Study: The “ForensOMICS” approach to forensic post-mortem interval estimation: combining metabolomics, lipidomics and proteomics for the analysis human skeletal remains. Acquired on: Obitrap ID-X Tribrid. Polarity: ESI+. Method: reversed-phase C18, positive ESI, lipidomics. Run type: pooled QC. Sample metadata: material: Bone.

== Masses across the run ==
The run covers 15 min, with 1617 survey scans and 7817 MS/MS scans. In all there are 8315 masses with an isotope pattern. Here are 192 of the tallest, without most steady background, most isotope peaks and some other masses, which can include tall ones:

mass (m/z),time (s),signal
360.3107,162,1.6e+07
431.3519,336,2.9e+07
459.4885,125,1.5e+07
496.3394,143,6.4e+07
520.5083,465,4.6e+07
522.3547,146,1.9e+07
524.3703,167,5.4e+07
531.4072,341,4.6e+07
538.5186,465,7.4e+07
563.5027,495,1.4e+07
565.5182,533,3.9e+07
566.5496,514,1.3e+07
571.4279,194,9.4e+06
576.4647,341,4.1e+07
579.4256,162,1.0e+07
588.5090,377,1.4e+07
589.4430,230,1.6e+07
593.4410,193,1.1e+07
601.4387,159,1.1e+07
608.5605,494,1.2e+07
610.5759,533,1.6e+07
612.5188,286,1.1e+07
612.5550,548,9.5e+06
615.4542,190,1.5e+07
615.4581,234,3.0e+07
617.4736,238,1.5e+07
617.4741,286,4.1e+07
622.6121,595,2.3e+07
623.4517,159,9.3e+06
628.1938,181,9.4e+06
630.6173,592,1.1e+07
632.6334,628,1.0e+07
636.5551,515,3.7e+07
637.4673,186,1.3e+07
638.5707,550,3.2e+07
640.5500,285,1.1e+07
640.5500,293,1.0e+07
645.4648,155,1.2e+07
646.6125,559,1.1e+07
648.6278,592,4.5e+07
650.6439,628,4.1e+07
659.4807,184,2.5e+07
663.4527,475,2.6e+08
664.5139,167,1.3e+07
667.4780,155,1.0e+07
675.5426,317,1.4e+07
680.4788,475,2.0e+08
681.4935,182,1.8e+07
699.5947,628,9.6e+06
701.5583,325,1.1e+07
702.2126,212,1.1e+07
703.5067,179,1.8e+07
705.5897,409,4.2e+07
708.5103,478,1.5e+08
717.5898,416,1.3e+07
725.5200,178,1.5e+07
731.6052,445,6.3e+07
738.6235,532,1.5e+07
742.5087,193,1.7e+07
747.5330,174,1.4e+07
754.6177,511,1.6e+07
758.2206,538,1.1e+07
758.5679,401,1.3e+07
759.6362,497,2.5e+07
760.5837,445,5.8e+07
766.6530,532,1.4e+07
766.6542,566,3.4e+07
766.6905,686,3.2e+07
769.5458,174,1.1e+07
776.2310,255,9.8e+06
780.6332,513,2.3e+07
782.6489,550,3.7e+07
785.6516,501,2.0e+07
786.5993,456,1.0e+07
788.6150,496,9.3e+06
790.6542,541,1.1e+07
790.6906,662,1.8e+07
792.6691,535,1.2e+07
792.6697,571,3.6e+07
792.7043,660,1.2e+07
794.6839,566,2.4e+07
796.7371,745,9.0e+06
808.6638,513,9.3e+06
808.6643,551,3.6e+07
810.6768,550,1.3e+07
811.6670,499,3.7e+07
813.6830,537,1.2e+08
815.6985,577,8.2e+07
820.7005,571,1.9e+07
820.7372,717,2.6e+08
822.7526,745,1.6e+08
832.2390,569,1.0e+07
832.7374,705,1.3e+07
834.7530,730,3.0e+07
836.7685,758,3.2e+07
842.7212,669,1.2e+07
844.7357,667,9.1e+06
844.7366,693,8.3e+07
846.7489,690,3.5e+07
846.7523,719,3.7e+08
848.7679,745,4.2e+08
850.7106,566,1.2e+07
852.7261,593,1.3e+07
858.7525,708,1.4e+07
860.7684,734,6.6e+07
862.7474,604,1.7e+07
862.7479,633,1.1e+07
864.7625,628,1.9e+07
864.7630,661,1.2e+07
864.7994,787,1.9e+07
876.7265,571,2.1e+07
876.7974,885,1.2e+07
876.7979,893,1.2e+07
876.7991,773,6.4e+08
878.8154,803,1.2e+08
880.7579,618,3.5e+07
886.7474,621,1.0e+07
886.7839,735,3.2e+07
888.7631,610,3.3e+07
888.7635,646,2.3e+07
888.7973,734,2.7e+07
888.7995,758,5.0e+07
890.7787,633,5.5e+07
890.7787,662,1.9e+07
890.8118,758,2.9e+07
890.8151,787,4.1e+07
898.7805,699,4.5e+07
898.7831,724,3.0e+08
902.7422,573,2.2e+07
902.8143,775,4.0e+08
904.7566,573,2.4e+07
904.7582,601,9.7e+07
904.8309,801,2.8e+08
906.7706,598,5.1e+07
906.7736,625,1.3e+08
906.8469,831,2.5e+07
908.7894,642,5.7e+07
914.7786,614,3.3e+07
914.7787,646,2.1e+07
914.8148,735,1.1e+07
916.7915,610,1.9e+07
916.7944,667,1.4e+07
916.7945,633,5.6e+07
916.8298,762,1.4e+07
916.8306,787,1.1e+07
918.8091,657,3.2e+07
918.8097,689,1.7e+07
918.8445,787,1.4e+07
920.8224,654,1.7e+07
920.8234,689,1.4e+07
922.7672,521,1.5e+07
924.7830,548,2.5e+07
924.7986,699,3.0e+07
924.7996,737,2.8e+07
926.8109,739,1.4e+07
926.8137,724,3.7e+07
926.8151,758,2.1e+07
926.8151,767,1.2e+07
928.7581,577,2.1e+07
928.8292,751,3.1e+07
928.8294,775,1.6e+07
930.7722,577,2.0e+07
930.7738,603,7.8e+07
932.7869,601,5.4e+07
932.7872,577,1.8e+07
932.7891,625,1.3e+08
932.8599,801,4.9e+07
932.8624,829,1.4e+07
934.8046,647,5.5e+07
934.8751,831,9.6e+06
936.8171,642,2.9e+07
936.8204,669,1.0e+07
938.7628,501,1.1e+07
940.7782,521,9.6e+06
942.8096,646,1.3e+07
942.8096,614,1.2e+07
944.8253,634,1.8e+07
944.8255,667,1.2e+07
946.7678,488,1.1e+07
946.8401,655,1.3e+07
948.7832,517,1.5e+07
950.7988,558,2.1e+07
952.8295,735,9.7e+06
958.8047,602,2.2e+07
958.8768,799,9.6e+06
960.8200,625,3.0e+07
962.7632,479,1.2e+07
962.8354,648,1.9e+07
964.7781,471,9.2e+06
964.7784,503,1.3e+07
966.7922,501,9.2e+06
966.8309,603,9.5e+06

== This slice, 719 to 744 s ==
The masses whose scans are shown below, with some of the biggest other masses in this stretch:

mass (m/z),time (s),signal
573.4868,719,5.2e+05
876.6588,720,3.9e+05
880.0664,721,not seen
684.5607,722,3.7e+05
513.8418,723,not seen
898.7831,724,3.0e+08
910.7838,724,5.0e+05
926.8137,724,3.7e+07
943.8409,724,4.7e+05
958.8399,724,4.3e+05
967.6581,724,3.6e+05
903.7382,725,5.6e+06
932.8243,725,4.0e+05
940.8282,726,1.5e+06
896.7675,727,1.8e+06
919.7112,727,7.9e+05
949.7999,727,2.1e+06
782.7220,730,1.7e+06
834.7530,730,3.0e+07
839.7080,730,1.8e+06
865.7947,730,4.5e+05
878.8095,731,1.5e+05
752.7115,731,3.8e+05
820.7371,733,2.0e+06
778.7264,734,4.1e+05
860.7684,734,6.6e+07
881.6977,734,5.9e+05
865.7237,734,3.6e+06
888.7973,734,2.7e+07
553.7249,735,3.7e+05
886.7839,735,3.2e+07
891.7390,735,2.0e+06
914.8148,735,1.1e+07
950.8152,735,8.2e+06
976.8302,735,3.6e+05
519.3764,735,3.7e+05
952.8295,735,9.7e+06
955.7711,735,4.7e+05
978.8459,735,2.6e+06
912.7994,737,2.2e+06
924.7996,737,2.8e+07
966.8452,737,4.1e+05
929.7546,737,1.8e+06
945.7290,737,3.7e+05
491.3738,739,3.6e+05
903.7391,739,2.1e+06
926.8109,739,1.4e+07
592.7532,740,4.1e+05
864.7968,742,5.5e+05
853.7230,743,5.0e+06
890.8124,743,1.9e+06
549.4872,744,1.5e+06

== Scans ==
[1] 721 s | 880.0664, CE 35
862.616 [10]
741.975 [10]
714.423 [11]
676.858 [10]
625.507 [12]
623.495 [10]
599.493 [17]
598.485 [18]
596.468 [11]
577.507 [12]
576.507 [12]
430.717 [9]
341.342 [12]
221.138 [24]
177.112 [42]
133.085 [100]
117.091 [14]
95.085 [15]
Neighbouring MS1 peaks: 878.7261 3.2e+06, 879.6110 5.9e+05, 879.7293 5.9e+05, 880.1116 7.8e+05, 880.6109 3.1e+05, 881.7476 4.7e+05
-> Low-mass fragments fit 133.085 C6H13O3+, 117.091 C6H13O2+, 95.085 C7H11+.

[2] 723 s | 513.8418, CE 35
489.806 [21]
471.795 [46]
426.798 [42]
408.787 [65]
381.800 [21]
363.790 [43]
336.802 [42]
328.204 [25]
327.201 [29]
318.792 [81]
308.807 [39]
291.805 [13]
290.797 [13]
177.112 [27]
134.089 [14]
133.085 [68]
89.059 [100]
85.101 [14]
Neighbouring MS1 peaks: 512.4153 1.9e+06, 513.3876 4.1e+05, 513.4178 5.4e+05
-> Losses from the precursor: C3H6 to 471.795, C5H8O4 to 381.800. Low-mass fragments fit 133.085 C6H13O3+, 89.059 C4H9O2+, 85.101 C6H13+.

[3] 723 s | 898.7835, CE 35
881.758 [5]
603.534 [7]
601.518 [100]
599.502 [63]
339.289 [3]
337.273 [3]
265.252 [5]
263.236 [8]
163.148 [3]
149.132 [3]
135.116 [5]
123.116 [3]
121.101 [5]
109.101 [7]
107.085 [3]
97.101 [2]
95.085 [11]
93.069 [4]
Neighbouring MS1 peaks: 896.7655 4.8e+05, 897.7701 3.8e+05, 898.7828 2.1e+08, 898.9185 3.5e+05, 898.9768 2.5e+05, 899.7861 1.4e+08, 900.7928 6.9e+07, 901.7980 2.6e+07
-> Peaks explained: 603.534 C39H71O4+, 601.518 C39H69O4+, 599.502 C39H67O4+, 263.236 C18H31O+, 109.101 C8H13+, 95.085 C7H11+. triacylglycerol; TG 54:5; C57H100O6; [M+NH4]+.

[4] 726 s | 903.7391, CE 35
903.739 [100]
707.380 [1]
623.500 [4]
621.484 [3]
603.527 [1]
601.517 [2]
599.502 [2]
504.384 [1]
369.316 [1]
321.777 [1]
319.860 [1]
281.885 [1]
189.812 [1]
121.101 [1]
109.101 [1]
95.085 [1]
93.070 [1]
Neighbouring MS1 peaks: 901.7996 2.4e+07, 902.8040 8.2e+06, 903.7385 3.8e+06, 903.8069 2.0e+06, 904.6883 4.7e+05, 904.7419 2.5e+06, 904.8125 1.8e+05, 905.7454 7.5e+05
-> Comes out with scan 3, and together they fit one molecule, C57H100O6, as [M+NH4]+ there and [M+Na]+ here. That would make the ion C57H100NaO6+.

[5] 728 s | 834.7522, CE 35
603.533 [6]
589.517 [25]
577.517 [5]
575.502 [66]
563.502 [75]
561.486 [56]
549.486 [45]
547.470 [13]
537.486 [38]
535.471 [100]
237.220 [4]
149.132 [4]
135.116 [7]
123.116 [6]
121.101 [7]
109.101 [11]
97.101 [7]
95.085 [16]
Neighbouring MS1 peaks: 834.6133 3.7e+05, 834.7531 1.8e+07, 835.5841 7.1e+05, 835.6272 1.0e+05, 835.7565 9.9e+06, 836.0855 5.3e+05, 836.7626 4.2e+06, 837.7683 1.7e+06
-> Assigned ions: 575.502 C37H67O4+, 563.502 C36H67O4+, 561.486 C36H65O4+, 535.471 C34H63O4+. Lipid: TG 49:2 (C52H96O6, [M+NH4]+).

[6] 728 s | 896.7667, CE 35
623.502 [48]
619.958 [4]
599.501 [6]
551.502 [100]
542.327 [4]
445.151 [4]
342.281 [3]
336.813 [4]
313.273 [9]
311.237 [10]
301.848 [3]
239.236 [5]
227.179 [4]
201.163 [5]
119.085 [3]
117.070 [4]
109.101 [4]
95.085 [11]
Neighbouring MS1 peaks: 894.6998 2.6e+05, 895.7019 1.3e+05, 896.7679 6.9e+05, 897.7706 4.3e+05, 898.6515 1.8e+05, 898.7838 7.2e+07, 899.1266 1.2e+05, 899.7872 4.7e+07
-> Fragments: 623.502 C41H67O4+, 551.502 C35H67O4+, 95.085 C7H11+. Likely formula C57H98O6 ([M+NH4]+, ion C57H102NO6+). (p = 0.94) Likely class: Glycerolipids.

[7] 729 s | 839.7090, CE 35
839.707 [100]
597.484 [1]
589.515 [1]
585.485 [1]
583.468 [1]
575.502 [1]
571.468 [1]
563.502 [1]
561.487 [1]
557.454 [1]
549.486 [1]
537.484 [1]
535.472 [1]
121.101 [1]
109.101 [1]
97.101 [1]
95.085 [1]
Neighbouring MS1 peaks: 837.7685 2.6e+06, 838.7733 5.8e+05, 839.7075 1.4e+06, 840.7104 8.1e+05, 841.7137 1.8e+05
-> Comes out with scan 5, and the two masses fit one molecule, C52H96O6, as [M+NH4]+ there and [M+Na]+ here. The ion is then C52H96NaO6+.

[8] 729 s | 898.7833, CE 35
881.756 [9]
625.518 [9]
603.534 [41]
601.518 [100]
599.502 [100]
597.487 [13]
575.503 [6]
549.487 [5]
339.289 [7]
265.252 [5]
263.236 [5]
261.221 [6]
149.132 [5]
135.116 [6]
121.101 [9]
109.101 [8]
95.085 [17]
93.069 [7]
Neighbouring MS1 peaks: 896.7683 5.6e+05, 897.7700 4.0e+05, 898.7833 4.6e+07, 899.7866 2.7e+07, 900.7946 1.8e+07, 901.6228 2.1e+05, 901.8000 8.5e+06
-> [M+NH4]+ of TG 54:5, C57H100O6 (rule-based lipid annotation).

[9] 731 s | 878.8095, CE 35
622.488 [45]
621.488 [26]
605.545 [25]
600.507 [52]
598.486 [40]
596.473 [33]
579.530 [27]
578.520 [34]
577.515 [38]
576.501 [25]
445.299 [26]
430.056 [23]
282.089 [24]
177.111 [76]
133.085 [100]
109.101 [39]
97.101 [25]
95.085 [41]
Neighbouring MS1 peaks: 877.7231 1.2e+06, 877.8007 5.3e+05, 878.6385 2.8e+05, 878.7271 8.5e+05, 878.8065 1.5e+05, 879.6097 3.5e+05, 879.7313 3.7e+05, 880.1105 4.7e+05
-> Best ion formula, uncertain: C55H106NO6+. The selected precursor is its M+2 isotope peak. The spectrum may be mixed.

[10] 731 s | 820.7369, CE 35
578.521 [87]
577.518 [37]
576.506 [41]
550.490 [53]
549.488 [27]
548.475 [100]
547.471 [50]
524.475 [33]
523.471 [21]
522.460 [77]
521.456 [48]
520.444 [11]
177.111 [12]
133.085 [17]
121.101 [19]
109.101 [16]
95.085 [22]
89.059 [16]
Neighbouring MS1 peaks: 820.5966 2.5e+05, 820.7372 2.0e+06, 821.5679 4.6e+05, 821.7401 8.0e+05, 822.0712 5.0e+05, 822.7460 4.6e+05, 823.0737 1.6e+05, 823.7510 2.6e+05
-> Peaks explained: 577.518 C37H69O4+, 549.488 C35H65O4+, 547.471 C35H63O4+, 523.471 C33H63O4+, 521.456 C33H61O4+, 95.085 C7H11+. [M+NH4]+ of TG 48:2, C51H94O6 (rule-based lipid annotation). Sum composition; the individual chains are not resolved.

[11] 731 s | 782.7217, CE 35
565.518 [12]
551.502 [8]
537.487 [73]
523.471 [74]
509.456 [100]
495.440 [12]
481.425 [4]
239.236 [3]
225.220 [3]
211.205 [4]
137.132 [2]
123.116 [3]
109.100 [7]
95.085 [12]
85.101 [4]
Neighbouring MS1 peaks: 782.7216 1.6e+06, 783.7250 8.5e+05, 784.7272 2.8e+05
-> Fragment formulas: 565.518 C36H69O4+, 537.487 C34H65O4+, 523.471 C33H63O4+, 509.456 C32H61O4+, 495.440 C31H59O4+, 95.085 C7H11+. Lipid: TG 45:0 (C48H92O6, [M+NH4]+).

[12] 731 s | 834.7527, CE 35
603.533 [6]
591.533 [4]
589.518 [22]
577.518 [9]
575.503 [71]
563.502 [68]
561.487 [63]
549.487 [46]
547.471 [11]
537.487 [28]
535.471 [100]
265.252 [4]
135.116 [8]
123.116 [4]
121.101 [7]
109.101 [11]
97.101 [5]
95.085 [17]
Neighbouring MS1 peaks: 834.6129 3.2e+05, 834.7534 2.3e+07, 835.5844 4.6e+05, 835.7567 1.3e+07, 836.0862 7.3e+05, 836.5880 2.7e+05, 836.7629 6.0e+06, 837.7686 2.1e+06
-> Fragments: 575.503 C37H67O4+, 563.502 C36H67O4+, 561.487 C36H65O4+, 535.471 C34H63O4+. Level 3: TG 49:2 | C52H96O6 | [M+NH4]+.

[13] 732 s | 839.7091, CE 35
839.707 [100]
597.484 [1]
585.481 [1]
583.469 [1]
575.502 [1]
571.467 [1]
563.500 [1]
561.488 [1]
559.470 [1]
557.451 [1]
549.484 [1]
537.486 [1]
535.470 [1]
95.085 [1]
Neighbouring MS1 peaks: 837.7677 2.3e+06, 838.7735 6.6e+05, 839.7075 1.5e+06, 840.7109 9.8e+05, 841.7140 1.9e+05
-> Elutes with scan 5, and the two masses fit one molecule, C52H96O6, as [M+NH4]+ there and [M+Na]+ here. That would make the ion C52H96NaO6+.

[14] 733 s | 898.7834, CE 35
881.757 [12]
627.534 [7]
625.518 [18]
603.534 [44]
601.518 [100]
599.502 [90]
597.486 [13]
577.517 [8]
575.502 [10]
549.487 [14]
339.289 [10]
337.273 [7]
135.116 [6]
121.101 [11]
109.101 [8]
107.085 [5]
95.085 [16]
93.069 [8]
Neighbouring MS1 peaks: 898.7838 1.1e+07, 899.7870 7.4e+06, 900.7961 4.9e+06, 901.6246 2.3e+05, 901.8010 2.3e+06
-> Peaks explained: 625.518 C41H69O4+, 603.534 C39H71O4+, 601.518 C39H69O4+, 599.502 C39H67O4+. triacylglycerol; TG 54:5; C57H100O6; [M+NH4]+.

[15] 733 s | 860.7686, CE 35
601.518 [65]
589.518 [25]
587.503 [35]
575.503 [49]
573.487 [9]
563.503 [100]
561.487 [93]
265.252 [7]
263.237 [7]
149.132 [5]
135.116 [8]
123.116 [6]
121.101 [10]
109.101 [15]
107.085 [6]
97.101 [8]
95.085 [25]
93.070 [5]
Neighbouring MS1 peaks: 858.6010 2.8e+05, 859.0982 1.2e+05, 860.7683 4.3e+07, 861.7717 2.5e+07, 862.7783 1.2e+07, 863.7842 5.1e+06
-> Fragments: 601.518 C39H69O4+, 589.518 C38H69O4+, 587.503 C38H67O4+, 575.503 C37H67O4+, 563.503 C36H67O4+, 561.487 C36H65O4+. Lipid: TG 51:3 (C54H98O6, [M+NH4]+).

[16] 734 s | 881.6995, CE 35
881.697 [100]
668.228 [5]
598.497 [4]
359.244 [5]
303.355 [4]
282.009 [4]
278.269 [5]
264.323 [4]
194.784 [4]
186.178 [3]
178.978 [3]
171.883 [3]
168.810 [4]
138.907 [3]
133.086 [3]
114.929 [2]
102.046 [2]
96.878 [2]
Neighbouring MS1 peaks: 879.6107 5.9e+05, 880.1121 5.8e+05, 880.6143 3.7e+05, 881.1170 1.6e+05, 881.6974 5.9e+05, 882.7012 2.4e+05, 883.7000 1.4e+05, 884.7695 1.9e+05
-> Comes out with scan 15, and together they fit one molecule, C54H98O6, as [M+NH4]+ there and [M+K]+ here. The ion is then C54H98KO6+.

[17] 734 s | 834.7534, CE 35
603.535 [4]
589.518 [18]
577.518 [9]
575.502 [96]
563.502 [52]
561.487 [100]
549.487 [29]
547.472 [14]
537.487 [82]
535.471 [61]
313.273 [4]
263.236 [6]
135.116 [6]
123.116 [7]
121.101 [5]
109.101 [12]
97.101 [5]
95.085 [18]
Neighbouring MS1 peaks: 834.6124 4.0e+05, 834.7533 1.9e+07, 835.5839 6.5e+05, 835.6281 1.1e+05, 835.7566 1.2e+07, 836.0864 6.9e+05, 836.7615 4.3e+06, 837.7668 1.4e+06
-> Fragment formulas: 575.502 C37H67O4+, 561.487 C36H65O4+, 537.487 C34H65O4+, 535.471 C34H63O4+. Lipid: TG 49:2 (C52H96O6, [M+NH4]+).

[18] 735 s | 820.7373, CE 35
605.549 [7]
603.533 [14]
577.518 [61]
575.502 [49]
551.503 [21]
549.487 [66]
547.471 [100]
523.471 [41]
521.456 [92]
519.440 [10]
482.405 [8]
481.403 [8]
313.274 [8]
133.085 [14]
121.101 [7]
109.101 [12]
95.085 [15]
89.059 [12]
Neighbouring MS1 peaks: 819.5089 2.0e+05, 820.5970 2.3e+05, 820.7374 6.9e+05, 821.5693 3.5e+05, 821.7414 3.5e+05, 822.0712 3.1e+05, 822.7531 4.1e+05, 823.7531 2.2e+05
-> Fragments: 577.518 C37H69O4+, 575.502 C37H67O4+, 549.487 C35H65O4+, 547.471 C35H63O4+, 523.471 C33H63O4+, 521.456 C33H61O4+. Lipid: TG 48:2 (C51H94O6, [M+NH4]+).

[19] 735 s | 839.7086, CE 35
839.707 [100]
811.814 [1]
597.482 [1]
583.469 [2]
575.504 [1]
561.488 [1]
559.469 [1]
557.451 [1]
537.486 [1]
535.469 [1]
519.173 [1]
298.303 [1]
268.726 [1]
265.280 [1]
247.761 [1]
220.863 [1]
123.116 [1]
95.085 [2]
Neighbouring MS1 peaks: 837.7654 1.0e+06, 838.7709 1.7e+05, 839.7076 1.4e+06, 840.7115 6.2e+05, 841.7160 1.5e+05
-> Appears at about the same time as scan 5, and the two masses fit one molecule, C52H96O6, as [M+NH4]+ there and [M+Na]+ here. That would make the ion C52H96NaO6+.

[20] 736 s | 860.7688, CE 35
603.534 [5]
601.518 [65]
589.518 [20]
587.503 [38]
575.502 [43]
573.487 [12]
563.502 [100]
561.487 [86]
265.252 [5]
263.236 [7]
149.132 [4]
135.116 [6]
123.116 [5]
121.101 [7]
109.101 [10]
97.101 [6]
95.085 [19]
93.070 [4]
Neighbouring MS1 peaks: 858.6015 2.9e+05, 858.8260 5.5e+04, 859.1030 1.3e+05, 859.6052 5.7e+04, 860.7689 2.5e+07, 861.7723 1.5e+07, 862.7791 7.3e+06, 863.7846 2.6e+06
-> Fragments: 563.502 C36H67O4+, 561.487 C36H65O4+. triacylglycerol; TG 51:3; C54H98O6; [M+NH4]+.

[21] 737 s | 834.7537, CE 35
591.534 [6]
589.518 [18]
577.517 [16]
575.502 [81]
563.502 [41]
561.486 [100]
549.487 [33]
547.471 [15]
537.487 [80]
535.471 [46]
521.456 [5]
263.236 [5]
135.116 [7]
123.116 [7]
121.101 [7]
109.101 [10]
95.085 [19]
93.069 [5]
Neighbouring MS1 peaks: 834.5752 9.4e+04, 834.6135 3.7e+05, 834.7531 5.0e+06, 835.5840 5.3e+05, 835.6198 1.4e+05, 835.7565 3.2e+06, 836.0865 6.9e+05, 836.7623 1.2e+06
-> Assigned ions: 575.502 C37H67O4+, 561.486 C36H65O4+, 537.487 C34H65O4+, 535.471 C34H63O4+. Level 3: TG 49:2 | C52H96O6 | [M+NH4]+.

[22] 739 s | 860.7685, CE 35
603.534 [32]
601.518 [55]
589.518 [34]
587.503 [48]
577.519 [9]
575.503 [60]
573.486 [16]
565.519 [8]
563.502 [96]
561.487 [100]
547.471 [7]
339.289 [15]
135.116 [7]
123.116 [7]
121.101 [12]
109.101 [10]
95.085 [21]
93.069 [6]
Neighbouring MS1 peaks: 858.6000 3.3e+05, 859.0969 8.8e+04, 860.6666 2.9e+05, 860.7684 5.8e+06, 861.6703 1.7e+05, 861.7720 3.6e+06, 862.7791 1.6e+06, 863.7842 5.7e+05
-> Assigned ions: 601.518 C39H69O4+, 589.518 C38H69O4+, 587.503 C38H67O4+, 575.503 C37H67O4+, 563.502 C36H67O4+, 561.487 C36H65O4+. [M+NH4]+ of TG 51:3, C54H98O6 (rule-based lipid annotation). Only the total of carbons and double bonds is known.

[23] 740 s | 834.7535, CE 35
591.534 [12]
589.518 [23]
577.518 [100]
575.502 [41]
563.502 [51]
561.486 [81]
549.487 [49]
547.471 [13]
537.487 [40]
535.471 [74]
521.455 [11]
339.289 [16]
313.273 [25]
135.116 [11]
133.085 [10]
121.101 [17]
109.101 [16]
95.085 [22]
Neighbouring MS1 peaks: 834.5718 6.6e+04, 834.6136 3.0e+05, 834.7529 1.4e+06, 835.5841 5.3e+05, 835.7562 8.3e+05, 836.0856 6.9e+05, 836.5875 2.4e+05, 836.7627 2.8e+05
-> Assigned product ions: 577.518 C37H69O4+, 575.502 C37H67O4+, 563.502 C36H67O4+, 561.486 C36H65O4+, 549.487 C35H65O4+, 535.471 C34H63O4+. [M+NH4]+ of TG 49:2, C52H96O6 (rule-based lipid annotation). Only the total of carbons and double bonds is known.

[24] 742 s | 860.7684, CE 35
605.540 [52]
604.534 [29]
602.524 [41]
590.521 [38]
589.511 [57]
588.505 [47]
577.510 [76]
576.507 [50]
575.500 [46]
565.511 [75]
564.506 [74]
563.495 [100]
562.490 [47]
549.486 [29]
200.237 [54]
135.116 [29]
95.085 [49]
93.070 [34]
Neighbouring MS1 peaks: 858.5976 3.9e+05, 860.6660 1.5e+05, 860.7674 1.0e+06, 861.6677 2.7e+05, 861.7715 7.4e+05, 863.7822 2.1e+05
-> Fragment formulas: 200.237 C13H30N+, 95.085 C7H11+. Ion formula C54H102NO6+; adduct and structure open.

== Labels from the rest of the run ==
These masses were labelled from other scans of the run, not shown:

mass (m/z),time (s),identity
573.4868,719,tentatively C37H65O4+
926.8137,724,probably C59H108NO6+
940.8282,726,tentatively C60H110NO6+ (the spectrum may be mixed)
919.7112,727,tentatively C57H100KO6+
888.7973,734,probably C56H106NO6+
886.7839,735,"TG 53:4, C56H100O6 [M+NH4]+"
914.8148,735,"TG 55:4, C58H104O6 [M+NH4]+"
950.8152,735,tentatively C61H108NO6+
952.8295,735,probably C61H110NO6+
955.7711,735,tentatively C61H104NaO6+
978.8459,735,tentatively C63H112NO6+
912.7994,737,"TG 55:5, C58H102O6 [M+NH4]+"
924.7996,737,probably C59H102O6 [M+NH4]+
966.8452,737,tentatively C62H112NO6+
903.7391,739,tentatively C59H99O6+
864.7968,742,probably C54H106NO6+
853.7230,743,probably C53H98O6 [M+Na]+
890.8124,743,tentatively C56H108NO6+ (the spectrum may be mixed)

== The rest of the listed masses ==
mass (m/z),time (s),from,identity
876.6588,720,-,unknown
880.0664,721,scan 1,unknown
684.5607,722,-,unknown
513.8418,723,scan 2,unknown
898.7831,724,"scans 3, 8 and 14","TG 54:5, C57H100O6 [M+NH4]+"
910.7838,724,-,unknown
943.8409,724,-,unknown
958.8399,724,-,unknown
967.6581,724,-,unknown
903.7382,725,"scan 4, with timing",probably [M+Na]+ of the molecule that gives 898.7831 (TG 54:5)
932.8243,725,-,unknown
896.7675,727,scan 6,probably C57H98O6 [M+NH4]+
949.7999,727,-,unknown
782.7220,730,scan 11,"TG 45:0, C48H92O6 [M+NH4]+"
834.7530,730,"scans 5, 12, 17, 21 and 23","TG 49:2, C52H96O6 [M+NH4]+"
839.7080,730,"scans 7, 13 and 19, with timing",probably [M+Na]+ of the molecule that gives 834.7530 (TG 49:2)
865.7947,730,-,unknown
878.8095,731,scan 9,perhaps an isotope peak of C55H106NO6+
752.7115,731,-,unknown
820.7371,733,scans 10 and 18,"TG 48:2, C51H94O6 [M+NH4]+"
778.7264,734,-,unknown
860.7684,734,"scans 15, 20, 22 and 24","TG 51:3, C54H98O6 [M+NH4]+"
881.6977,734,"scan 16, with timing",probably [M+K]+ of the molecule that gives 860.7684 (TG 51:3)
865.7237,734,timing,probably [M+Na]+ of the molecule that gives 860.7684 (TG 51:3)
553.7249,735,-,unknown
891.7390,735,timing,probably [M+Na]+ of the molecule that gives 886.7839 (TG 53:4)
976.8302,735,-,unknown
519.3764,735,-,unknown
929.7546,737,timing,probably [M+Na]+ of the molecule that gives 924.7996 (C59H102O6)
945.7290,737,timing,probably [M+K]+ of the molecule that gives 924.7996 (C59H102O6)
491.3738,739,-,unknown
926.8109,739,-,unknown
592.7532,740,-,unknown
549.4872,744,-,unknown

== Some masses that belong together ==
- At 724 s, 2 masses probably come from one molecule, TG 54:5 (C57H100O6): 898.7831 [M+NH4]+ and 903.7382 [M+Na]+.
- At 730 s, 2 masses probably come from one molecule, TG 49:2 (C52H96O6): 834.7530 [M+NH4]+ and 839.7080 [M+Na]+.
- At 734 s, 3 masses probably come from one molecule, TG 51:3 (C54H98O6): 860.7684 [M+NH4]+, 865.7237 [M+Na]+ and 881.6977 [M+K]+.
- At 735 s, 2 masses probably come from one molecule, TG 53:4 (C56H100O6): 886.7839 [M+NH4]+ and 891.7390 [M+Na]+.
- At 737 s, 3 masses probably come from one molecule, C59H102O6: 924.7996 [M+NH4]+, 929.7546 [M+Na]+ and 945.7290 [M+K]+.